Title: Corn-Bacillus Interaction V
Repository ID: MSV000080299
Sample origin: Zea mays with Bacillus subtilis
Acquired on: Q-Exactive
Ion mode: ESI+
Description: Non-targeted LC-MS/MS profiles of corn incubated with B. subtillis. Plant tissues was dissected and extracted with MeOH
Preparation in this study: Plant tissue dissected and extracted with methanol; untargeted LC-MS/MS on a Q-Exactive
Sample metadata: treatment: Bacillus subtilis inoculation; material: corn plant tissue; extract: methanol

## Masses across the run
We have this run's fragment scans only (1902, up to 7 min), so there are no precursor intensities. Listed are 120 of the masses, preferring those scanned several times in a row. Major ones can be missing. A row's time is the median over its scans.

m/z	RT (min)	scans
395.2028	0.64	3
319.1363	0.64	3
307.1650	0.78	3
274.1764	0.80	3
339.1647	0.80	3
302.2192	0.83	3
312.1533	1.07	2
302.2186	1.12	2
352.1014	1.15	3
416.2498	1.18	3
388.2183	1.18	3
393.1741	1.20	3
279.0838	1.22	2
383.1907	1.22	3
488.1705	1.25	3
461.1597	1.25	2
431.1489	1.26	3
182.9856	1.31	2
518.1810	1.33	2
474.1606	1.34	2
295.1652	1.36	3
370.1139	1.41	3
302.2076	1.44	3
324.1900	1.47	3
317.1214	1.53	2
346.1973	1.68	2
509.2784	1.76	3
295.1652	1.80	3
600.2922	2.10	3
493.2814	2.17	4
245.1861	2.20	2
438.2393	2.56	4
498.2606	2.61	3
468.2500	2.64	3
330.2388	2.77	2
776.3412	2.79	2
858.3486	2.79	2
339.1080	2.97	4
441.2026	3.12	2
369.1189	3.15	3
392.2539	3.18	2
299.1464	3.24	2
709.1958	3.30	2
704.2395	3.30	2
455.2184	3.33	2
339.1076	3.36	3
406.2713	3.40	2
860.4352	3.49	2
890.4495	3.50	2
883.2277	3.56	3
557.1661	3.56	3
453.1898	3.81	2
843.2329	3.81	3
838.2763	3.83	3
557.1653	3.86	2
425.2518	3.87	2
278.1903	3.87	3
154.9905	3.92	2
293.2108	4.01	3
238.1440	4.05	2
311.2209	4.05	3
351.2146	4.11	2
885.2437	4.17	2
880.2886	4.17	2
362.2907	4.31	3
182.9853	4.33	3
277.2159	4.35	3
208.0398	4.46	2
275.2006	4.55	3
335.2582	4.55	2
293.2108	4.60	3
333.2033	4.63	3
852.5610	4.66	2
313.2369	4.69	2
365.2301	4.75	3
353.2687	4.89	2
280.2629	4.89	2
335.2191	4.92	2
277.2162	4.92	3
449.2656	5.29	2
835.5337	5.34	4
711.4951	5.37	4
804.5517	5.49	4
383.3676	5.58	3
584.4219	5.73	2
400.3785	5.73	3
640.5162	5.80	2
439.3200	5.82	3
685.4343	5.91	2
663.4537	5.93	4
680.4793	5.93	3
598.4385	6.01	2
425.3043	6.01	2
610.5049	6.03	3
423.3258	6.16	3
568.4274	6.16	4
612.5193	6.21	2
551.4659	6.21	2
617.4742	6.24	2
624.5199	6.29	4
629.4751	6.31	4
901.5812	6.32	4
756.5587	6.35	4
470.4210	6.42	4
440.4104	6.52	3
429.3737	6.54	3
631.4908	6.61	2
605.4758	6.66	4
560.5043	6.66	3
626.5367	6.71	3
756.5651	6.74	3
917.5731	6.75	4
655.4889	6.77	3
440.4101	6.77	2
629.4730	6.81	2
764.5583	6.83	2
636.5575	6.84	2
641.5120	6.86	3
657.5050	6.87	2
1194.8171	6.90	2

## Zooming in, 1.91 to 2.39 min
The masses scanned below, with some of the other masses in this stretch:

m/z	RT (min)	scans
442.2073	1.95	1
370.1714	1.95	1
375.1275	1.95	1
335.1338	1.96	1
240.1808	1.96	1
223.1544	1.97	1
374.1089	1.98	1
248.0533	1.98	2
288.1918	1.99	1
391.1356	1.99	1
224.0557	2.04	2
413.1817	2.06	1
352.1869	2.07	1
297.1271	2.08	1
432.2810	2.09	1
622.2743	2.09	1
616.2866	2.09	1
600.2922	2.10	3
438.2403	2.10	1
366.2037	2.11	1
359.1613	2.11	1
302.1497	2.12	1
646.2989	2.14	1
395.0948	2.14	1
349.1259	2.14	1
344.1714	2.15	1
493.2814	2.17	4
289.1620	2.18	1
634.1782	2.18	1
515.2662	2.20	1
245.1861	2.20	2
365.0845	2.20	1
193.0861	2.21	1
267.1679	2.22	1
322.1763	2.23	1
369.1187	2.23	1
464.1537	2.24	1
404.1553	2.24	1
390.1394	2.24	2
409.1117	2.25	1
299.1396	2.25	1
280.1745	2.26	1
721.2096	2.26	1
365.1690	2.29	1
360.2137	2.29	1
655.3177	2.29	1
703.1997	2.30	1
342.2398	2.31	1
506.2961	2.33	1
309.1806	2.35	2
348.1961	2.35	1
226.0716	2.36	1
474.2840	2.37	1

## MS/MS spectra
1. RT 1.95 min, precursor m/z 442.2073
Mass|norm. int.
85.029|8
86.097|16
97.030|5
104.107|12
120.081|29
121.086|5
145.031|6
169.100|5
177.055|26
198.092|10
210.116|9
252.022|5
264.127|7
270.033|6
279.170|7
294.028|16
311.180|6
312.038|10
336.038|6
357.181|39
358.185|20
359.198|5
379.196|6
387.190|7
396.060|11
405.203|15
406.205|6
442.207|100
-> Small ions: 120.081 C8H10N+, 104.107 C5H14NO+, 86.097 C5H12N+, 85.029 C4H5O2+.

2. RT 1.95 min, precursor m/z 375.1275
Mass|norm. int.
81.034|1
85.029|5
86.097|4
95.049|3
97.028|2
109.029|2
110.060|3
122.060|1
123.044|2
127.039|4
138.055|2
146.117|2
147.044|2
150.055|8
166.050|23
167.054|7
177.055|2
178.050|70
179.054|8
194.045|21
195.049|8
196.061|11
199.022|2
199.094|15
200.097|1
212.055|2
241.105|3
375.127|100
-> Ion formula probably C14H24NaO10+. This ion alone may not settle the call. Much of the strong signal is not assigned to this ion.

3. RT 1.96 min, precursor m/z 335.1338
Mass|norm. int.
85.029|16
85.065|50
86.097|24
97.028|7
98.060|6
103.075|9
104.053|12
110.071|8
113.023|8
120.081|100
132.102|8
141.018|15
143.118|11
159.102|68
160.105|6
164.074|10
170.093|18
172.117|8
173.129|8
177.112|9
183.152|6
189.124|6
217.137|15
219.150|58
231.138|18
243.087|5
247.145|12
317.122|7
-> Precursor loses C6H8O6 to 159.102. Small ions: 159.102 C8H15O3+, 120.081 C8H10N+, 113.023 C5H5O3+, 98.060 C5H8NO+, 86.097 C5H12N+, 85.065 C5H9O+, 85.029 C4H5O2+. Tentative formulas, best first: C15H19N4O5+, score 0.11.

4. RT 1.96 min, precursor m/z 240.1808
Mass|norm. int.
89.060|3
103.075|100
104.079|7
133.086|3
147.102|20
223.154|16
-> Tetraglyme, COCCOCCOCCOCCOC; C10H22O5, [M+NH4]+. No standard was run.
Chance of each structure for C10H22O5 [M+NH4]+: Tetraglyme, COCCOCCOCCOCCOC (0.97); none of these (0.03)
Peaks: 103.075: C5H11O2+ from *CCOCCOC; 147.102: C7H15O3+ from *CCOCCOCCOC; 223.154: C10H23O5+ (NH3 lost)

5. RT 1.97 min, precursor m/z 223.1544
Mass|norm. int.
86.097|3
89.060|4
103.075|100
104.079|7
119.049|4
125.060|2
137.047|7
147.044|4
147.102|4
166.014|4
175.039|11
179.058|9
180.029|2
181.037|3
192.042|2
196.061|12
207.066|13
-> Appears at about the same time as scan 4, and together they fit one molecule, C10H22O5, as [M+NH4]+ there and [M+H]+ here. [M+H]+ of C10H22O5; probably Tetraglyme, COCCOCCOCCOCCOC or a near isomer.
Chance of each structure for C10H22O5 [M+H]+: Tetraglyme, COCCOCCOCCOCCOC (0.46); none of these (0.54)
Peaks: 103.075: C5H11O2+; 147.102: C7H15O3+ (C3H8O2 lost)

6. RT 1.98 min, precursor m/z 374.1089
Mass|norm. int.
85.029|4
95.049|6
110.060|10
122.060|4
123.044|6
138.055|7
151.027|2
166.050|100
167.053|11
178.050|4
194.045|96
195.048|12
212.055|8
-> Level 3: C15H19NO10 | [M+H]+ | DIMBOA + O-Hex or isomer | COc1ccc2c(c1)OC(OC1OC(CO)C(O)C(O)C1O)C(=O)N2O.
Peaks: 85.029: C4H5O2+; 95.049: C6H7O+; 110.060: C6H8NO+; 122.060: C7H8NO+; 138.055: C7H8NO2+; 166.050: C8H8NO3+; 178.050: C9H8NO3+; 194.045: C9H8NO4+; 212.055: C9H10NO5+

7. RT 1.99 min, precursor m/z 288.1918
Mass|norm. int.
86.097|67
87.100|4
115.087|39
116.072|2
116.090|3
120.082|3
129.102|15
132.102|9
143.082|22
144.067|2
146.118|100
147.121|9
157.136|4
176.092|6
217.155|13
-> C13H26N3O4+; most likely C13H25N3O4 as [M+H]+. No structure assigned. Likely class: Polypeptides.
Chance of each structure for C13H25N3O4 [M+H]+: COC(=O)C(CC(C)C)NC(=O)C(C)NC(=O)C(C)N (in silico) (0.12); CCC(C)C(NC(=O)C(C)NC(=O)C(C)N)C(=O)OC (in silico) (0.04); none of these (0.84)
Peaks: 86.097: C5H12N+; 115.087: C5H11N2O+; 129.102: C6H13N2O+; 132.102: C6H14NO2+; 143.082: C6H11N2O2+; 146.118: C7H16NO2+; 176.092: C7H14NO4+; 217.155: C10H21N2O3+ (C3H5NO lost)

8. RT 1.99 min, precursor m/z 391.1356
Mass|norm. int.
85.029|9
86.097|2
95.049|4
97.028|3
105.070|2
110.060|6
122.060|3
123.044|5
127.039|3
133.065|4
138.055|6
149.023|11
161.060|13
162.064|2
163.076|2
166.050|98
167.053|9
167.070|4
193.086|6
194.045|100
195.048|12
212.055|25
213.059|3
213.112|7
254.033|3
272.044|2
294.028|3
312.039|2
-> Elutes with scan 6, and together they fit one molecule, C15H19NO10, as [M+H]+ there and [M+NH4]+ here. [M+NH4]+ of C15H19NO10; probably DIMBOA + O-Hex, COc1ccc2c(c1)OC(OC1OC(CO)C(O)C(O)C1O)C(=O)N2O or a near isomer.
Peaks: 85.029: C4H5O2+; 110.060: C6H8NO+; 123.044: C7H7O2+; 138.055: C7H8NO2+; 149.023: C8H5O3+; 161.060: C10H9O2+; 166.050: C8H8NO3+; 193.086: C11H13O3+; 194.045: C9H8NO4+; 212.055: C9H10NO5+; 213.112: C11H17O4+

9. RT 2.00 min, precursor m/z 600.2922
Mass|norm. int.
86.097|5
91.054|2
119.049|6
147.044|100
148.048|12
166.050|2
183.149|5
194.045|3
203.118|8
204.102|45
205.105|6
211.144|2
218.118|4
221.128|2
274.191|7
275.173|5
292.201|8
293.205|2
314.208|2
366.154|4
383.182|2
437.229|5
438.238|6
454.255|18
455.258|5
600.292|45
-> Level 3: related to the [M+H]+ ion of Dicoumaroyl Spermidine, O=C(C=Cc1ccc(O)cc1)NCCCCNCCCNC(=O)C=Cc1ccc(O)cc1, with +C6H10O5 (+162.0528 Da). Likely C31H41N3O9, observed as [M+H]+. The link is tentative.
Peaks: 119.049: C8H7O+; 147.044: C9H7O2+; 203.118: C12H15N2O+; 204.102: C12H14NO2+; 221.128: C12H17N2O2+; 274.191: C16H24N3O+; 292.201: C16H26N3O2+; 366.154: C18H24NO7+; 383.182: C18H27N2O7+; 437.229: C22H33N2O7+; 438.238: C25H32N3O4+; 454.255: C22H36N3O7+; 600.292: C31H42N3O9+ precursor

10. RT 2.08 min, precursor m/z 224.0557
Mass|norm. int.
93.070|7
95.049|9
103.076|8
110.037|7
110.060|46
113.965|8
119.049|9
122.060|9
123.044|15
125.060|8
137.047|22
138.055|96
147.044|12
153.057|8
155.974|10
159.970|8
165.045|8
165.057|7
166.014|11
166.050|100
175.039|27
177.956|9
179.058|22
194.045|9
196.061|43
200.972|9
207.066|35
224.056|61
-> Ion formula C10H10NO5+; adduct and structure open.
Peaks: 93.070: C7H9+; 95.049: C6H7O+; 110.060: C6H8NO+; 119.049: C8H7O+; 122.060: C7H8NO+; 123.044: C7H7O2+; 125.060: C7H9O2+ (C3HNO3 lost); 137.047: C7H7NO2+•; 138.055: C7H8NO2+ (C3H2O3 lost); 147.044: C9H7O2+ (CH3NO3 lost); 166.014: C7H4NO4+ (C3H6O lost); 166.050: C8H8NO3+ (C2H2O2 lost); 179.058: C9H9NO3+•; 194.045: C9H8NO4+ (CH2O lost); 196.061: C9H10NO4+ (CO lost); 224.056: C10H10NO5+ precursor

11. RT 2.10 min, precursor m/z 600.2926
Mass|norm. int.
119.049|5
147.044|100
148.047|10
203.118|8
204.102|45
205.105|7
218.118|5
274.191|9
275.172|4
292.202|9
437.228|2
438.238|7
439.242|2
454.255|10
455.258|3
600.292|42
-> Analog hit: Dicoumaroyl Spermidine | O=C(C=Cc1ccc(O)cc1)NCCCCNCCCNC(=O)C=Cc1ccc(O)cc1 | [M+H]+ | delta +162.0528 | +C6H10O5. Likely C31H41N3O9, observed as [M+H]+. The scaffold is a hypothesis.
Peaks: 119.049: C8H7O+; 147.044: C9H7O2+; 203.118: C12H15N2O+; 204.102: C12H14NO2+; 274.191: C16H24N3O+; 292.202: C16H26N3O2+; 437.228: C22H33N2O7+; 438.238: C25H32N3O4+; 454.255: C22H36N3O7+; 600.292: C31H42N3O9+ precursor

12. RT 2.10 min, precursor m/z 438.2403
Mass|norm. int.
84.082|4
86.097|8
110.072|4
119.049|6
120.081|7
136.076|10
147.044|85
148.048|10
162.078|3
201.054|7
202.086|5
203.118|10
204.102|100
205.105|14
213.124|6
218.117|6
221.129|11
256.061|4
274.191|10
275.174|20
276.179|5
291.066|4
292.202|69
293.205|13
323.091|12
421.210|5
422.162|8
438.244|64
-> Tentative: Dicoumaroyl Spermidine (C25H31N3O4, [M+H]+), Oc1ccc(C=CC(=O)NCCCNCCCCNC(=O)C=Cc2ccc(O)cc2)cc1, or a close isomer.
Peaks: 119.049: C8H7O+; 147.044: C9H7O2+; 203.118: C12H15N2O+; 204.102: C12H14NO2+; 221.129: C12H17N2O2+; 274.191: C16H24N3O+; 275.174: C16H23N2O2+; 292.202: C16H26N3O2+; 438.244: C25H32N3O4+ precursor

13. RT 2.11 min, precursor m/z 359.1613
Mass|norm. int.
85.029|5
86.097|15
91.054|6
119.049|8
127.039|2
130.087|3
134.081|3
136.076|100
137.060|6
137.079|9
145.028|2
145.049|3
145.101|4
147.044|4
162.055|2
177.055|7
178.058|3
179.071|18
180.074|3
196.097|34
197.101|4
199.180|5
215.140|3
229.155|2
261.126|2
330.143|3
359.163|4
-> [M+H]+ of C19H22N2O5; a weak lead is COC(=O)C(Cc1ccc(O)cc1)NC(=O)C(N)Cc1ccc(O)cc1 or something close to it. Likely class: Carboxylic acids and derivatives.
Peaks: 85.029: C4H5O2+; 86.097: C5H12N+; 91.054: C7H7+; 119.049: C8H7O+; 136.076: C8H10NO+; 137.060: C8H9O2+; 145.101: C11H13+; 177.055: C10H9O3+; 179.071: C10H11O3+; 196.097: C10H14NO3+; 359.163: C19H23N2O5+ precursor

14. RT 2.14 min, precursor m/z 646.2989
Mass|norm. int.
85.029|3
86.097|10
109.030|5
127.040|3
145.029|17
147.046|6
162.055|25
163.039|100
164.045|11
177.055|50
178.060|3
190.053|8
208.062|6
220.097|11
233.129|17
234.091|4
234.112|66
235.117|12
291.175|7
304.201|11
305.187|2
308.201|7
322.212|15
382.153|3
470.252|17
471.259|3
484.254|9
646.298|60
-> C32H44N3O11+; most likely C32H43N3O11 as [M+H]+. No structure assigned.
Peaks: 86.097: C5H12N+; 145.029: C9H5O2+; 162.055: C9H8NO2+; 163.039: C9H7O3+; 177.055: C10H9O3+; 220.097: C12H14NO3+; 233.129: C13H17N2O2+; 234.112: C13H16NO3+; 291.175: C21H23O+; 304.201: C17H26N3O2+; 308.201: C21H26NO+; 322.212: C17H28N3O3+; 484.254: C24H38NO9+; 646.298: C32H44N3O11+ precursor

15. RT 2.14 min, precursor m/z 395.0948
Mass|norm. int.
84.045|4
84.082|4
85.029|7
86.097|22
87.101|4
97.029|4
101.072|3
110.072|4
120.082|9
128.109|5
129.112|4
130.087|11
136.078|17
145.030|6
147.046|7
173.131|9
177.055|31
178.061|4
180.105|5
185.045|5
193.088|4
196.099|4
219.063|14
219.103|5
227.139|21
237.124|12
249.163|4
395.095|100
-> Precursor loses C6H8O6 to 219.063. Small ions: 130.087 C6H12NO2+, 101.072 C4H9N2O+, 97.029 C5H5O2+, 86.097 C5H12N+, 85.029 C4H5O2+, 84.082 C5H10N+, 84.045 C4H6NO+.

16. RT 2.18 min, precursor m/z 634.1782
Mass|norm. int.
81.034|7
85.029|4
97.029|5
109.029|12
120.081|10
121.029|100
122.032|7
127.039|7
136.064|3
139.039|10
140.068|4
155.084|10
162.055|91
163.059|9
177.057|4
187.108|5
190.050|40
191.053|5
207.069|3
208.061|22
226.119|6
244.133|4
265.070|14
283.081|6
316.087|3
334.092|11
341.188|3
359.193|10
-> Ion formula probably C29H32NO15+. A better scan would help confirm this.
Peaks: 81.034: C5H5O+; 97.029: C5H5O2+; 109.029: C6H5O2+; 120.081: C8H10N+; 121.029: C7H5O2+; 127.039: C6H7O3+; 139.039: C7H7O3+; 162.055: C9H8NO2+; 190.050: C10H8NO3+; 208.061: C10H10NO4+; 265.070: C13H13O6+; 283.081: C13H15O7+; 334.092: C16H16NO7+

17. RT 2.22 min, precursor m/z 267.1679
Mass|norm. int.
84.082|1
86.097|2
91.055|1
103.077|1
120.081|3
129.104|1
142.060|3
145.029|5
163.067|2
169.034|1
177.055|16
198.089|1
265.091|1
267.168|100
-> Ion formula C12H24N2NaO3+; adduct and structure open. This ion alone may not settle the call.

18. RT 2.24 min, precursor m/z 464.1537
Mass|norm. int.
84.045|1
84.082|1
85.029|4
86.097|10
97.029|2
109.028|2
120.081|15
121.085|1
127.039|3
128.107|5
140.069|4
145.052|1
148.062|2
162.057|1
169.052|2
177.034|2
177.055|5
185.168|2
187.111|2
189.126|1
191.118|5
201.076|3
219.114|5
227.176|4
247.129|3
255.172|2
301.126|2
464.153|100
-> Small ions: 120.081 C8H10N+, 97.029 C5H5O2+, 86.097 C5H12N+, 85.029 C4H5O2+, 84.082 C5H10N+, 84.045 C4H6NO+.

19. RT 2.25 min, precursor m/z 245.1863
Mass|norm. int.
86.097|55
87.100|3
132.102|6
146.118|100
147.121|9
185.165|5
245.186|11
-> C12H25N2O3+; most likely C12H24N2O3 as [M+H]+. No structure assigned.
Chance of each structure for C12H24N2O3 [M+H]+: COC(=O)C(CC(C)C)NC(=O)C(N)C(C)C (0.12); none of these (0.88)
Peaks: 86.097: C5H12N+; 132.102: C6H14NO2+; 146.118: C7H16NO2+ (C5H9NO lost); 185.165: C10H21N2O+ (C2H4O2 lost); 245.186: C12H25N2O3+ precursor

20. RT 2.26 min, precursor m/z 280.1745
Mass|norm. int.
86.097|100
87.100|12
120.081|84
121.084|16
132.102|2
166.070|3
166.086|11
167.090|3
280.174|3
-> Ion formula probably C15H23N2O3+. What was isolated is the M+1 isotope of that ion.

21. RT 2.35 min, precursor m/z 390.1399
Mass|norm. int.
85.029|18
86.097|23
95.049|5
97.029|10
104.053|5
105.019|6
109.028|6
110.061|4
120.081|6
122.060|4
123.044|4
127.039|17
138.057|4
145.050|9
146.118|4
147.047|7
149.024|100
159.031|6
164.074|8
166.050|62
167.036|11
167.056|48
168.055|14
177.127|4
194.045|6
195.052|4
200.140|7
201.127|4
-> Ion formula C16H24NO10+; adduct and structure open.
Peaks: 85.029: C4H5O2+; 95.049: C6H7O+; 97.029: C5H5O2+; 105.019: C3H5O4+; 109.028: C6H5O2+; 123.044: C7H7O2+; 127.039: C6H7O3+; 145.050: C6H9O4+; 149.024: C8H5O3+; 166.050: C8H8NO3+; 167.056: C5H11O6+; 177.127: C12H17O+; 194.045: C9H8NO4+

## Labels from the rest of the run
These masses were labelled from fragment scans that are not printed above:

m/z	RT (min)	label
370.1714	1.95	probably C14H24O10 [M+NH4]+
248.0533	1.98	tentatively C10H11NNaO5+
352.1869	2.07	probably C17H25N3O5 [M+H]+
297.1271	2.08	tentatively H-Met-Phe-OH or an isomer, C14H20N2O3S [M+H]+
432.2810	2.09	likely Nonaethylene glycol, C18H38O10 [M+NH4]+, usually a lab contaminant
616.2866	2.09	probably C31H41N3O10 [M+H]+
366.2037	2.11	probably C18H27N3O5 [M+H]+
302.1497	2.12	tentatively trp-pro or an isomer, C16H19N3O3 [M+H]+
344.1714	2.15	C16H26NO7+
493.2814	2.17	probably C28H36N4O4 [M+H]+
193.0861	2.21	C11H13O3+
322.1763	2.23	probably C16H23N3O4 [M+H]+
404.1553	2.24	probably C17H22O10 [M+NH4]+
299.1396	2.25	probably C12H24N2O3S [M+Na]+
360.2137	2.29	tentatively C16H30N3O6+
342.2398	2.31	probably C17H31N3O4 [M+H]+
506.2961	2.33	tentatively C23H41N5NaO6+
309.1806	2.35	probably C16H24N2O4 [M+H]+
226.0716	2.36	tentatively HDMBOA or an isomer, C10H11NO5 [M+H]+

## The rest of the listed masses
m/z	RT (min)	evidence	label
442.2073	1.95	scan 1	no label
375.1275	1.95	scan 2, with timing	probably [M+Na]+ of the molecule that gives 370.1714 (C14H24O10)
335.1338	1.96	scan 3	no label
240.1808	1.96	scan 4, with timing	probably [M+NH4]+ of the molecule that gives 223.1544 (likely Tetraglyme or an isomer), usually a lab contaminant
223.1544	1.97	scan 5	likely Tetraglyme or an isomer, C10H22O5 [M+H]+, usually a lab contaminant
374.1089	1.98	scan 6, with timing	probably [M+H]+ of the molecule that gives 391.1356 (likely DIMBOA + O-Hex or an isomer)
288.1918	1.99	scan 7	probably C13H25N3O4 [M+H]+
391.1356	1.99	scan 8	likely DIMBOA + O-Hex or an isomer, C15H19NO10 [M+NH4]+
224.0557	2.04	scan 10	C10H10NO5+
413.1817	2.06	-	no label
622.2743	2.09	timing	probably [M+Na]+ of the molecule that gives 600.2922 (C31H41N3O9)
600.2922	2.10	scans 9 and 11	probably C31H41N3O9 [M+H]+
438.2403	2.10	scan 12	tentatively Dicoumaroyl Spermidine or an isomer, C25H31N3O4 [M+H]+
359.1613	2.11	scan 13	tentatively COC(=O)C(Cc1ccc(O)cc1)NC(=O)C(N)Cc1ccc(O)cc1 or an isomer, C19H22N2O5 [M+H]+
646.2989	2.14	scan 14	probably C32H43N3O11 [M+H]+
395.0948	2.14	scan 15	no label
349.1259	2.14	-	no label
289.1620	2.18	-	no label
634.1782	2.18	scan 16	tentatively C29H32NO15+
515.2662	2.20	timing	probably [M+Na]+ of the molecule that gives 493.2814 (C28H36N4O4)
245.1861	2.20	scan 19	probably C12H24N2O3 [M+H]+
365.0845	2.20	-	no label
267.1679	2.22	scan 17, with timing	probably [M+Na]+ of the molecule that gives 245.1861 (C12H24N2O3)
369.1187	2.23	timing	probably [M+H-H2O]+ of the molecule that gives 404.1553 (C17H22O10)
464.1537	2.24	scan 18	no label
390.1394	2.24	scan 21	C16H24NO10+
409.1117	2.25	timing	probably [M+Na]+ of the molecule that gives 404.1553 (C17H22O10)
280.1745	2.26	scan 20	perhaps an isotope peak of C15H23N2O3+
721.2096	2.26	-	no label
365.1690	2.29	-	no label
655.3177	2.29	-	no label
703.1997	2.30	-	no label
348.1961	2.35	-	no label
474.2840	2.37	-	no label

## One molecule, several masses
- At 1.95 min, 2 masses probably come from one molecule, C14H24O10: 370.1714 [M+NH4]+ and 375.1275 [M+Na]+.
- At 1.97 min, 2 masses probably come from one molecule, likely Tetraglyme or an isomer (C10H22O5), usually a lab contaminant: 223.1544 [M+H]+ and 240.1808 [M+NH4]+.
- At 1.99 min, 2 masses probably come from one molecule, likely DIMBOA + O-Hex or an isomer (C15H19NO10): 391.1356 [M+NH4]+ and 374.1089 [M+H]+.
- At 2.10 min, 2 masses probably come from one molecule, C31H41N3O9: 600.2922 [M+H]+ and 622.2743 [M+Na]+.
- At 2.17 min, 2 masses probably come from one molecule, C28H36N4O4: 493.2814 [M+H]+ and 515.2662 [M+Na]+.
- At 2.20 min, 2 masses probably come from one molecule, C12H24N2O3: 245.1861 [M+H]+ and 267.1679 [M+Na]+.
- At 2.24 min, 3 masses probably come from one molecule, C17H22O10: 404.1553 [M+NH4]+, 409.1117 [M+Na]+ and 369.1187 [M+H-H2O]+.